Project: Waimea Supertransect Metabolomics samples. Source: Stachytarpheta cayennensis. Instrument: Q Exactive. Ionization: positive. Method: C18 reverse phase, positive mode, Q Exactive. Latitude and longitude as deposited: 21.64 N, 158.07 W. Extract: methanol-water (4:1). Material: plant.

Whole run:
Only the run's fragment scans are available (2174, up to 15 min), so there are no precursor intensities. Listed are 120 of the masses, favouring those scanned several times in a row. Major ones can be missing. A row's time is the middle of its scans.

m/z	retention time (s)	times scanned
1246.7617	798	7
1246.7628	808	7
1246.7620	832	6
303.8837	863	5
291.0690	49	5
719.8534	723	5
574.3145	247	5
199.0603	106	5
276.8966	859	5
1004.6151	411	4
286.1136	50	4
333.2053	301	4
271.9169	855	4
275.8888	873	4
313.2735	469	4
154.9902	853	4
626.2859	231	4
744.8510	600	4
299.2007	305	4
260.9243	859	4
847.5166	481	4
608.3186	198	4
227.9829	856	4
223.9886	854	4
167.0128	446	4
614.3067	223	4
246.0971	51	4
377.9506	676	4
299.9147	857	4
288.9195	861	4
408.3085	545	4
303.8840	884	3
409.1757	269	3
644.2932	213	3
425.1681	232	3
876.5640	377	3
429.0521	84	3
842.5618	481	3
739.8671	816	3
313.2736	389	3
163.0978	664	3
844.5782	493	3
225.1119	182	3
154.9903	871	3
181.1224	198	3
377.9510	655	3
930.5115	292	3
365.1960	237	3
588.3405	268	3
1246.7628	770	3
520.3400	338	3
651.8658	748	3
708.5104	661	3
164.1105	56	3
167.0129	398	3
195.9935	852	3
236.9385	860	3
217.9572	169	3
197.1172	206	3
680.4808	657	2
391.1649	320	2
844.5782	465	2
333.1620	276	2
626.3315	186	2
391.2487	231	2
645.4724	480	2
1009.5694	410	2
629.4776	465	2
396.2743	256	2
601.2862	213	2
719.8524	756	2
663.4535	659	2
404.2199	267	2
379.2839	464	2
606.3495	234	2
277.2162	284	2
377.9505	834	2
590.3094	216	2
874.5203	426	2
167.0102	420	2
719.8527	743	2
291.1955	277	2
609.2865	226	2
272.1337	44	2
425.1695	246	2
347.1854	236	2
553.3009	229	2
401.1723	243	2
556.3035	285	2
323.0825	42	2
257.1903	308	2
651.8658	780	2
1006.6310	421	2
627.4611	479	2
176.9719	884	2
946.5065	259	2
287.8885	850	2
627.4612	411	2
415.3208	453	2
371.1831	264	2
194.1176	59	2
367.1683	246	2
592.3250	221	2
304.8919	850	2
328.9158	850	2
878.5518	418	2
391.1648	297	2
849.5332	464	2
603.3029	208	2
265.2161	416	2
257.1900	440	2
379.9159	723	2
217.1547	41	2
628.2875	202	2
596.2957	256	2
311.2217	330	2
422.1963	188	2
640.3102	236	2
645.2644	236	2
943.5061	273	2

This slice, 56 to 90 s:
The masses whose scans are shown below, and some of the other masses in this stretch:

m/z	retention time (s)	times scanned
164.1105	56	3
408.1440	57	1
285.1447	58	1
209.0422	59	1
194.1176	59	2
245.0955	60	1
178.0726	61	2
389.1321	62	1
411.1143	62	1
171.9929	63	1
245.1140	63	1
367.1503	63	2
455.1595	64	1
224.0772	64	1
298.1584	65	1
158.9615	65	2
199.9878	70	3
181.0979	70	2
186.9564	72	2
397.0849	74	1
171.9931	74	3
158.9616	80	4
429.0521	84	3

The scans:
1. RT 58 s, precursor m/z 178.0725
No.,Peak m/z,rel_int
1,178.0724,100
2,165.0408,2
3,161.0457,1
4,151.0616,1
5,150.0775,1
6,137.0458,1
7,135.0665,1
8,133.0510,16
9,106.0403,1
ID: Likely formula C7H7N5O ([M+H]+, ion C7H8N5O+).
Possible structures for C7H7N5O [M+H]+ (probability):
  2-Amino-4-hydroxypteridine, Cc1cnc2[nH]c(=N)nc(O)c2n1, p=10%
  2-(methylamino)-1H-pteridin-4-one, CNc1nc(=O)c2nccnc2[nH]1, p=5%
  none of these, p=85%
Peaks:
  178.0724 C7H8N5O+ (precursor)
  161.0457 C7H5N4O+
  151.0616 C6H7N4O+
  150.0775 C6H8N5+
  137.0458 C5H5N4O+
  135.0665 C6H7N4+
  133.0510 C6H5N4+
  106.0403 C5H4N3+

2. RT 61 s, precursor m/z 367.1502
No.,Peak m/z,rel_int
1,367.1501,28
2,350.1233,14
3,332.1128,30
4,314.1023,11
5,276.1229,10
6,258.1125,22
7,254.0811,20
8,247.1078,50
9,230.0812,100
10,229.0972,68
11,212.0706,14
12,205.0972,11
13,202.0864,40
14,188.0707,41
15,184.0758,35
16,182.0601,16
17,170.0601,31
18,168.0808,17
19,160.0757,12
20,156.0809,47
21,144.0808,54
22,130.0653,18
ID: C17H23N2O7+ fits the precursor's mass; [M+H]+ of C17H22N2O7. Structure not assigned.
Peaks:
  367.1501 C17H23N2O7+ (precursor)
  350.1233 C17H20NO7+
  332.1128 C17H18NO6+
  314.1023 C17H16NO5+
  276.1229 C15H18NO4+
  258.1125 C15H16NO3+
  254.0811 C15H12NO3+
  247.1078 C13H15N2O3+
  230.0812 C13H12NO3+
  229.0972 C13H13N2O2+
  205.0972 C11H13N2O2+
  202.0864 C12H12NO2+
  188.0707 C11H10NO2+
  184.0758 C12H10NO+
  182.0601 C12H8NO+
  170.0601 C11H8NO+
  168.0808 C12H10N+
  160.0757 C10H10NO+
  156.0809 C11H10N+
  144.0808 C10H10N+
  130.0653 C9H8N+

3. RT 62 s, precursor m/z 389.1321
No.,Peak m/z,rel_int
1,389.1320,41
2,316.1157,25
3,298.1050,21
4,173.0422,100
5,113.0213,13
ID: Elutes with scan 2, and together they fit one molecule, C17H22N2O7, as [M+H]+ there and [M+Na]+ here. That would make the ion C17H22N2NaO7+.
Possible structures for C17H22N2O7 [M+Na]+ (probability):
  O=C(O)C1Cc2c([nH]c3ccccc23)C(C(O)C(O)C(O)C(O)CO)N1, p=49%
  Tryptophan 2-C-mannoside, NC(Cc1c(C2OC(CO)C(O)C(O)C2O)[nH]c2ccccc12)C(=O)O, p=15%
  CCC(O)C(O)(O)C(O)(O)C1NC(C(=O)O)Cc2c1[nH]c1ccccc21, p=4%
  none of these, p=32%
Peaks:
  389.1320 C17H22N2NaO7+ (precursor)
  316.1157 C15H19NNaO5+
  298.1050 C15H17NNaO4+
  173.0422 C5H10NaO5+
  113.0213 C3H6NaO3+

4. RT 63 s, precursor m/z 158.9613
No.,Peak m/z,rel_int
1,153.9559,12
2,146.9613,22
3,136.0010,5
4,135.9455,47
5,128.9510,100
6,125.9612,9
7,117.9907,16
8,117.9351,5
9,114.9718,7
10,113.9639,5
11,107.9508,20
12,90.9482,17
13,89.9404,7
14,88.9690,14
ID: Reads as salt cluster ion.

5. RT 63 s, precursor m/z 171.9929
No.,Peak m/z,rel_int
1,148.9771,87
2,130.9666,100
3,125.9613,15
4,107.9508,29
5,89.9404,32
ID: Reads as inorganic or metal-containing ion.

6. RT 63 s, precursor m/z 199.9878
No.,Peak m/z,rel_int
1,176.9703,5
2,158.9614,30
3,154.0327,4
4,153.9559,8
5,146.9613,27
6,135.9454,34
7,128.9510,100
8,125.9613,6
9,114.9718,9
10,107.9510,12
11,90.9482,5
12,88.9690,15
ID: Reads as inorganic or metal-containing ion.

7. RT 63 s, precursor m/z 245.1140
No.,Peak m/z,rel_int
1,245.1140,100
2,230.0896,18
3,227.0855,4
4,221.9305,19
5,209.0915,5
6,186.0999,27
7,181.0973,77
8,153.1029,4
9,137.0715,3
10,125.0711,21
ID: Tentative composition C10H17N2O5+. This scan alone may not settle the call.
Peaks:
  245.1140 C10H17N2O5+ (precursor)
  230.0896 C9H14N2O5+•
  181.0973 C9H13N2O2+
  153.1029 C8H13N2O+
  137.0715 C7H9N2O+
  125.0711 C6H9N2O+

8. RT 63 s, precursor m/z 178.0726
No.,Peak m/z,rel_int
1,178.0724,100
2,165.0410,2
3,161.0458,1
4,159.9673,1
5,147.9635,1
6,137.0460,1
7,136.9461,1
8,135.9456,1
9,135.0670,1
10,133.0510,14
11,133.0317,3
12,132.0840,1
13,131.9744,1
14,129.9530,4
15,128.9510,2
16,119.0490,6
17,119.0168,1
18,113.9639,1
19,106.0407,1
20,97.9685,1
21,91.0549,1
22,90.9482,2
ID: Tentative composition C7H8N5O+.
Peaks:
  178.0724 C7H8N5O+ (precursor)
  161.0458 C7H5N4O+
  137.0460 C5H5N4O+
  135.0670 C6H7N4+
  133.0510 C6H5N4+
  119.0490 C6H5N3+•
  106.0407 C5H4N3+

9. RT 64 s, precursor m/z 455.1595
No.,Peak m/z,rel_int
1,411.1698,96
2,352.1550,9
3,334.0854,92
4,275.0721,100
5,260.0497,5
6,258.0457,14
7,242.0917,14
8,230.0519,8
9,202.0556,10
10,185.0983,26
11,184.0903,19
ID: Mass differences fit CO2 to 411.1698. Candidate ion formulas, none certain: C19H27N4O7S+ 0.12. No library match.

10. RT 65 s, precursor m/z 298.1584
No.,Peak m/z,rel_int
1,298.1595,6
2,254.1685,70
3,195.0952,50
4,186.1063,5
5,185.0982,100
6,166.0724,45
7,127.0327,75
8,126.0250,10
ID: Tentative composition C14H24N3O2S+.
Peaks:
  298.1595 C14H24N3O2S+ (precursor)
  254.1685 C13H24N3S+
  195.0952 C10H15N2S+
  186.1063 C8H16N3S+
  127.0327 C5H7N2S+
  126.0250 C5H6N2S+•

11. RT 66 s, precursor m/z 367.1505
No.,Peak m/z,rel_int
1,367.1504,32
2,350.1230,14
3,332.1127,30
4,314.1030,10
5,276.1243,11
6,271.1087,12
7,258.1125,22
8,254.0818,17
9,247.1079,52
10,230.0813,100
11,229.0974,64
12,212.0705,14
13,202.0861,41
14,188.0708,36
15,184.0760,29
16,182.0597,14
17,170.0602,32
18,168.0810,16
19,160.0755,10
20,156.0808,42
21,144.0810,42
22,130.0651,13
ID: [M+H]+ of C17H22N2O7; probably 1-beta-D-Glucopyranosyl-L-tryptophan, NC(Cc1cn(C2OC(CO)C(O)C(O)C2O)c2ccccc12)C(=O)O or a near isomer.
Peaks:
  367.1504 C17H23N2O7+ (precursor)
  332.1127 C17H18NO6+
  314.1030 C17H16NO5+
  276.1243 C15H18NO4+
  271.1087 C15H15N2O3+
  258.1125 C15H16NO3+
  254.0818 C15H12NO3+
  247.1079 C13H15N2O3+
  230.0813 C13H12NO3+
  229.0974 C13H13N2O2+
  202.0861 C12H12NO2+
  188.0708 C11H10NO2+
  184.0760 C12H10NO+
  182.0597 C12H8NO+
  170.0602 C11H8NO+
  168.0810 C12H10N+
  160.0755 C10H10NO+
  156.0808 C11H10N+
  144.0810 C10H10N+
  130.0651 C9H8N+

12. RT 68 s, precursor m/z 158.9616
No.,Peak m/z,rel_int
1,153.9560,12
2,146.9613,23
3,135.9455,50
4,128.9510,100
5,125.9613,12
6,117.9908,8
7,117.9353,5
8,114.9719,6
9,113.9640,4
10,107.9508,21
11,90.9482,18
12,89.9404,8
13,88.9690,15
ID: Reads as salt cluster ion.

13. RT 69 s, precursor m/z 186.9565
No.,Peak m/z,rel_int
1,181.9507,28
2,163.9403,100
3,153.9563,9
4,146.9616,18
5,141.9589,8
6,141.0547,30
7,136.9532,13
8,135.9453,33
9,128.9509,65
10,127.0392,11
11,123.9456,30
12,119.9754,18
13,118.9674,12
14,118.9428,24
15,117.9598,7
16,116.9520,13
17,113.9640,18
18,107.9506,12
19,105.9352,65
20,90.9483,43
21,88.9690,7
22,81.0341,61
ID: Reads as inorganic or metal-containing ion.

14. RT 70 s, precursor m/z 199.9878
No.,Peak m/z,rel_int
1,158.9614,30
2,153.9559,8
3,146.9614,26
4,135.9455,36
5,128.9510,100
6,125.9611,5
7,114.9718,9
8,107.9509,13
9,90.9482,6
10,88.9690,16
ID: Reads as inorganic or metal-containing ion.

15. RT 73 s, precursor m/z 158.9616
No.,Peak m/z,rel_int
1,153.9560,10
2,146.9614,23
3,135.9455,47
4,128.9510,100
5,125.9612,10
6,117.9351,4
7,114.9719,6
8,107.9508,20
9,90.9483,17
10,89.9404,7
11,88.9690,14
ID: Reads as salt cluster ion.

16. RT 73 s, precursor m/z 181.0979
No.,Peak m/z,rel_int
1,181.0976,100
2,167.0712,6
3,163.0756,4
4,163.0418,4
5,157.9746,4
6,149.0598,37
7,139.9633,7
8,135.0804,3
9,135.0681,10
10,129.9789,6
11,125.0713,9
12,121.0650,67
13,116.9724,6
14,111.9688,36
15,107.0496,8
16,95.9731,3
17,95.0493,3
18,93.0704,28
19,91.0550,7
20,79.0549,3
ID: By mass alone: 125.0713 C6H9N2O+, 121.0650 C8H9O+, 107.0496 C7H7O+, 93.0704 C7H9+, 91.0550 C7H7+. Formula: undetermined. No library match.

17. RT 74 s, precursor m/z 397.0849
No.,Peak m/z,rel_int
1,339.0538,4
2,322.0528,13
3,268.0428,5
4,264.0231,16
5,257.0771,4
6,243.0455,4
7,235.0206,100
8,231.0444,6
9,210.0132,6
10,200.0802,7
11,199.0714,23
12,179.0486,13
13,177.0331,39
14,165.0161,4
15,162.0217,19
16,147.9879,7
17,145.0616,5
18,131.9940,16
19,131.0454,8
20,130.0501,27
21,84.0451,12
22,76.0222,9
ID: Mass differences fit C2H5NO2 to 322.0528. By mass alone: 145.0616 C5H9N2O3+, 130.0501 C5H8NO3+, 84.0451 C4H6NO+. Candidate ion formulas, none certain: C12H21N4O7S2+ 0.33. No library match.

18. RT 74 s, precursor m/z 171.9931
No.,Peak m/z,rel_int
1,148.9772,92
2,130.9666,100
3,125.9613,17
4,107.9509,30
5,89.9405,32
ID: Reads as inorganic or metal-containing ion.

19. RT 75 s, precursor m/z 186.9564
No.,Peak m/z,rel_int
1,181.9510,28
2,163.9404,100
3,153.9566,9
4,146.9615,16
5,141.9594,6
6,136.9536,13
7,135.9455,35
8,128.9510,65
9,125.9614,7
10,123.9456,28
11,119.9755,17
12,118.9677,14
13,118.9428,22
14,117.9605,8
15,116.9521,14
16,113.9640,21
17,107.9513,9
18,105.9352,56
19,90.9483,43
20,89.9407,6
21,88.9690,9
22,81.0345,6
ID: Reads as inorganic or metal-containing ion.

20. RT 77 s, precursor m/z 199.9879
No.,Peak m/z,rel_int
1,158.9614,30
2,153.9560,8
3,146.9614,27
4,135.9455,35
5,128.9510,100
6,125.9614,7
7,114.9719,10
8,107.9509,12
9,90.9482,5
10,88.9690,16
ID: Reads as inorganic or metal-containing ion.

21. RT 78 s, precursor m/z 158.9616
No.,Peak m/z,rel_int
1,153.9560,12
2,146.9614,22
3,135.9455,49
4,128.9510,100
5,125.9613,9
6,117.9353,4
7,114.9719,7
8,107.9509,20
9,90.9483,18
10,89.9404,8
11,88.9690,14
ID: Reads as salt cluster ion.

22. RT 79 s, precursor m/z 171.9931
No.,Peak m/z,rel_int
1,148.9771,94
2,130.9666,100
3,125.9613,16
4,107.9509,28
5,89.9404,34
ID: Reads as inorganic or metal-containing ion.

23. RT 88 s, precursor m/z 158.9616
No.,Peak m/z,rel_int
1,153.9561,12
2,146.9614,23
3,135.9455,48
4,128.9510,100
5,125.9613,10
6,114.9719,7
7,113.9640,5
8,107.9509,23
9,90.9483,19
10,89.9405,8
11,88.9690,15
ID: Reads as salt cluster ion.

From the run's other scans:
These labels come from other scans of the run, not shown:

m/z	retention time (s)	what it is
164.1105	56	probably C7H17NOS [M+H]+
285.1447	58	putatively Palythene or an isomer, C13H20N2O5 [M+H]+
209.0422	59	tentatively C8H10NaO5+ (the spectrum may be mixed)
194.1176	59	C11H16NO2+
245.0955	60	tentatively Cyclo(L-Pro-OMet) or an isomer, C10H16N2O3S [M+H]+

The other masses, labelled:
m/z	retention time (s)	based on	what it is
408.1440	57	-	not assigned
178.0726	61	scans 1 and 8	probably C7H7N5O [M+H]+
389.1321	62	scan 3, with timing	probably [M+Na]+ of the molecule that gives 367.1503 (likely 1-beta-D-Glucopyranosyl-L-tryptophan or an isomer)
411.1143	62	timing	probably [M+2Na-H]+ of the molecule that gives 367.1503 (likely 1-beta-D-Glucopyranosyl-L-tryptophan or an isomer)
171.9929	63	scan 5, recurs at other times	probably an inorganic or metal-containing ion (perhaps background, or a peak's tail)
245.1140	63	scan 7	tentatively C10H17N2O5+
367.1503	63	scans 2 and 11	likely 1-beta-D-Glucopyranosyl-L-tryptophan or an isomer, C17H22N2O7 [M+H]+
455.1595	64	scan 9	not assigned
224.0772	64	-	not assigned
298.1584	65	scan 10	tentatively C14H24N3O2S+
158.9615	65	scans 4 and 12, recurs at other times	probably a salt cluster ion (perhaps background, or a peak's tail)
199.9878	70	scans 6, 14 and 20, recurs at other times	probably an inorganic or metal-containing ion (perhaps background, or a peak's tail)
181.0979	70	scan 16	not assigned
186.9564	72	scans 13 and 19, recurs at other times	probably an inorganic or metal-containing ion (perhaps background, or a peak's tail)
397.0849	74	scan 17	not assigned
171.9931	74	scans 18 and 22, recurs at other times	probably an inorganic or metal-containing ion (perhaps background, or a peak's tail)
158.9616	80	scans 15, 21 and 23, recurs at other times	probably a salt cluster ion (perhaps background, or a peak's tail)
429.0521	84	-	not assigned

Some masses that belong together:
- At 63 s, 3 masses probably come from one molecule, likely 1-beta-D-Glucopyranosyl-L-tryptophan or an isomer (C17H22N2O7): 367.1503 [M+H]+, 389.1321 [M+Na]+ and 411.1143 [M+2Na-H]+.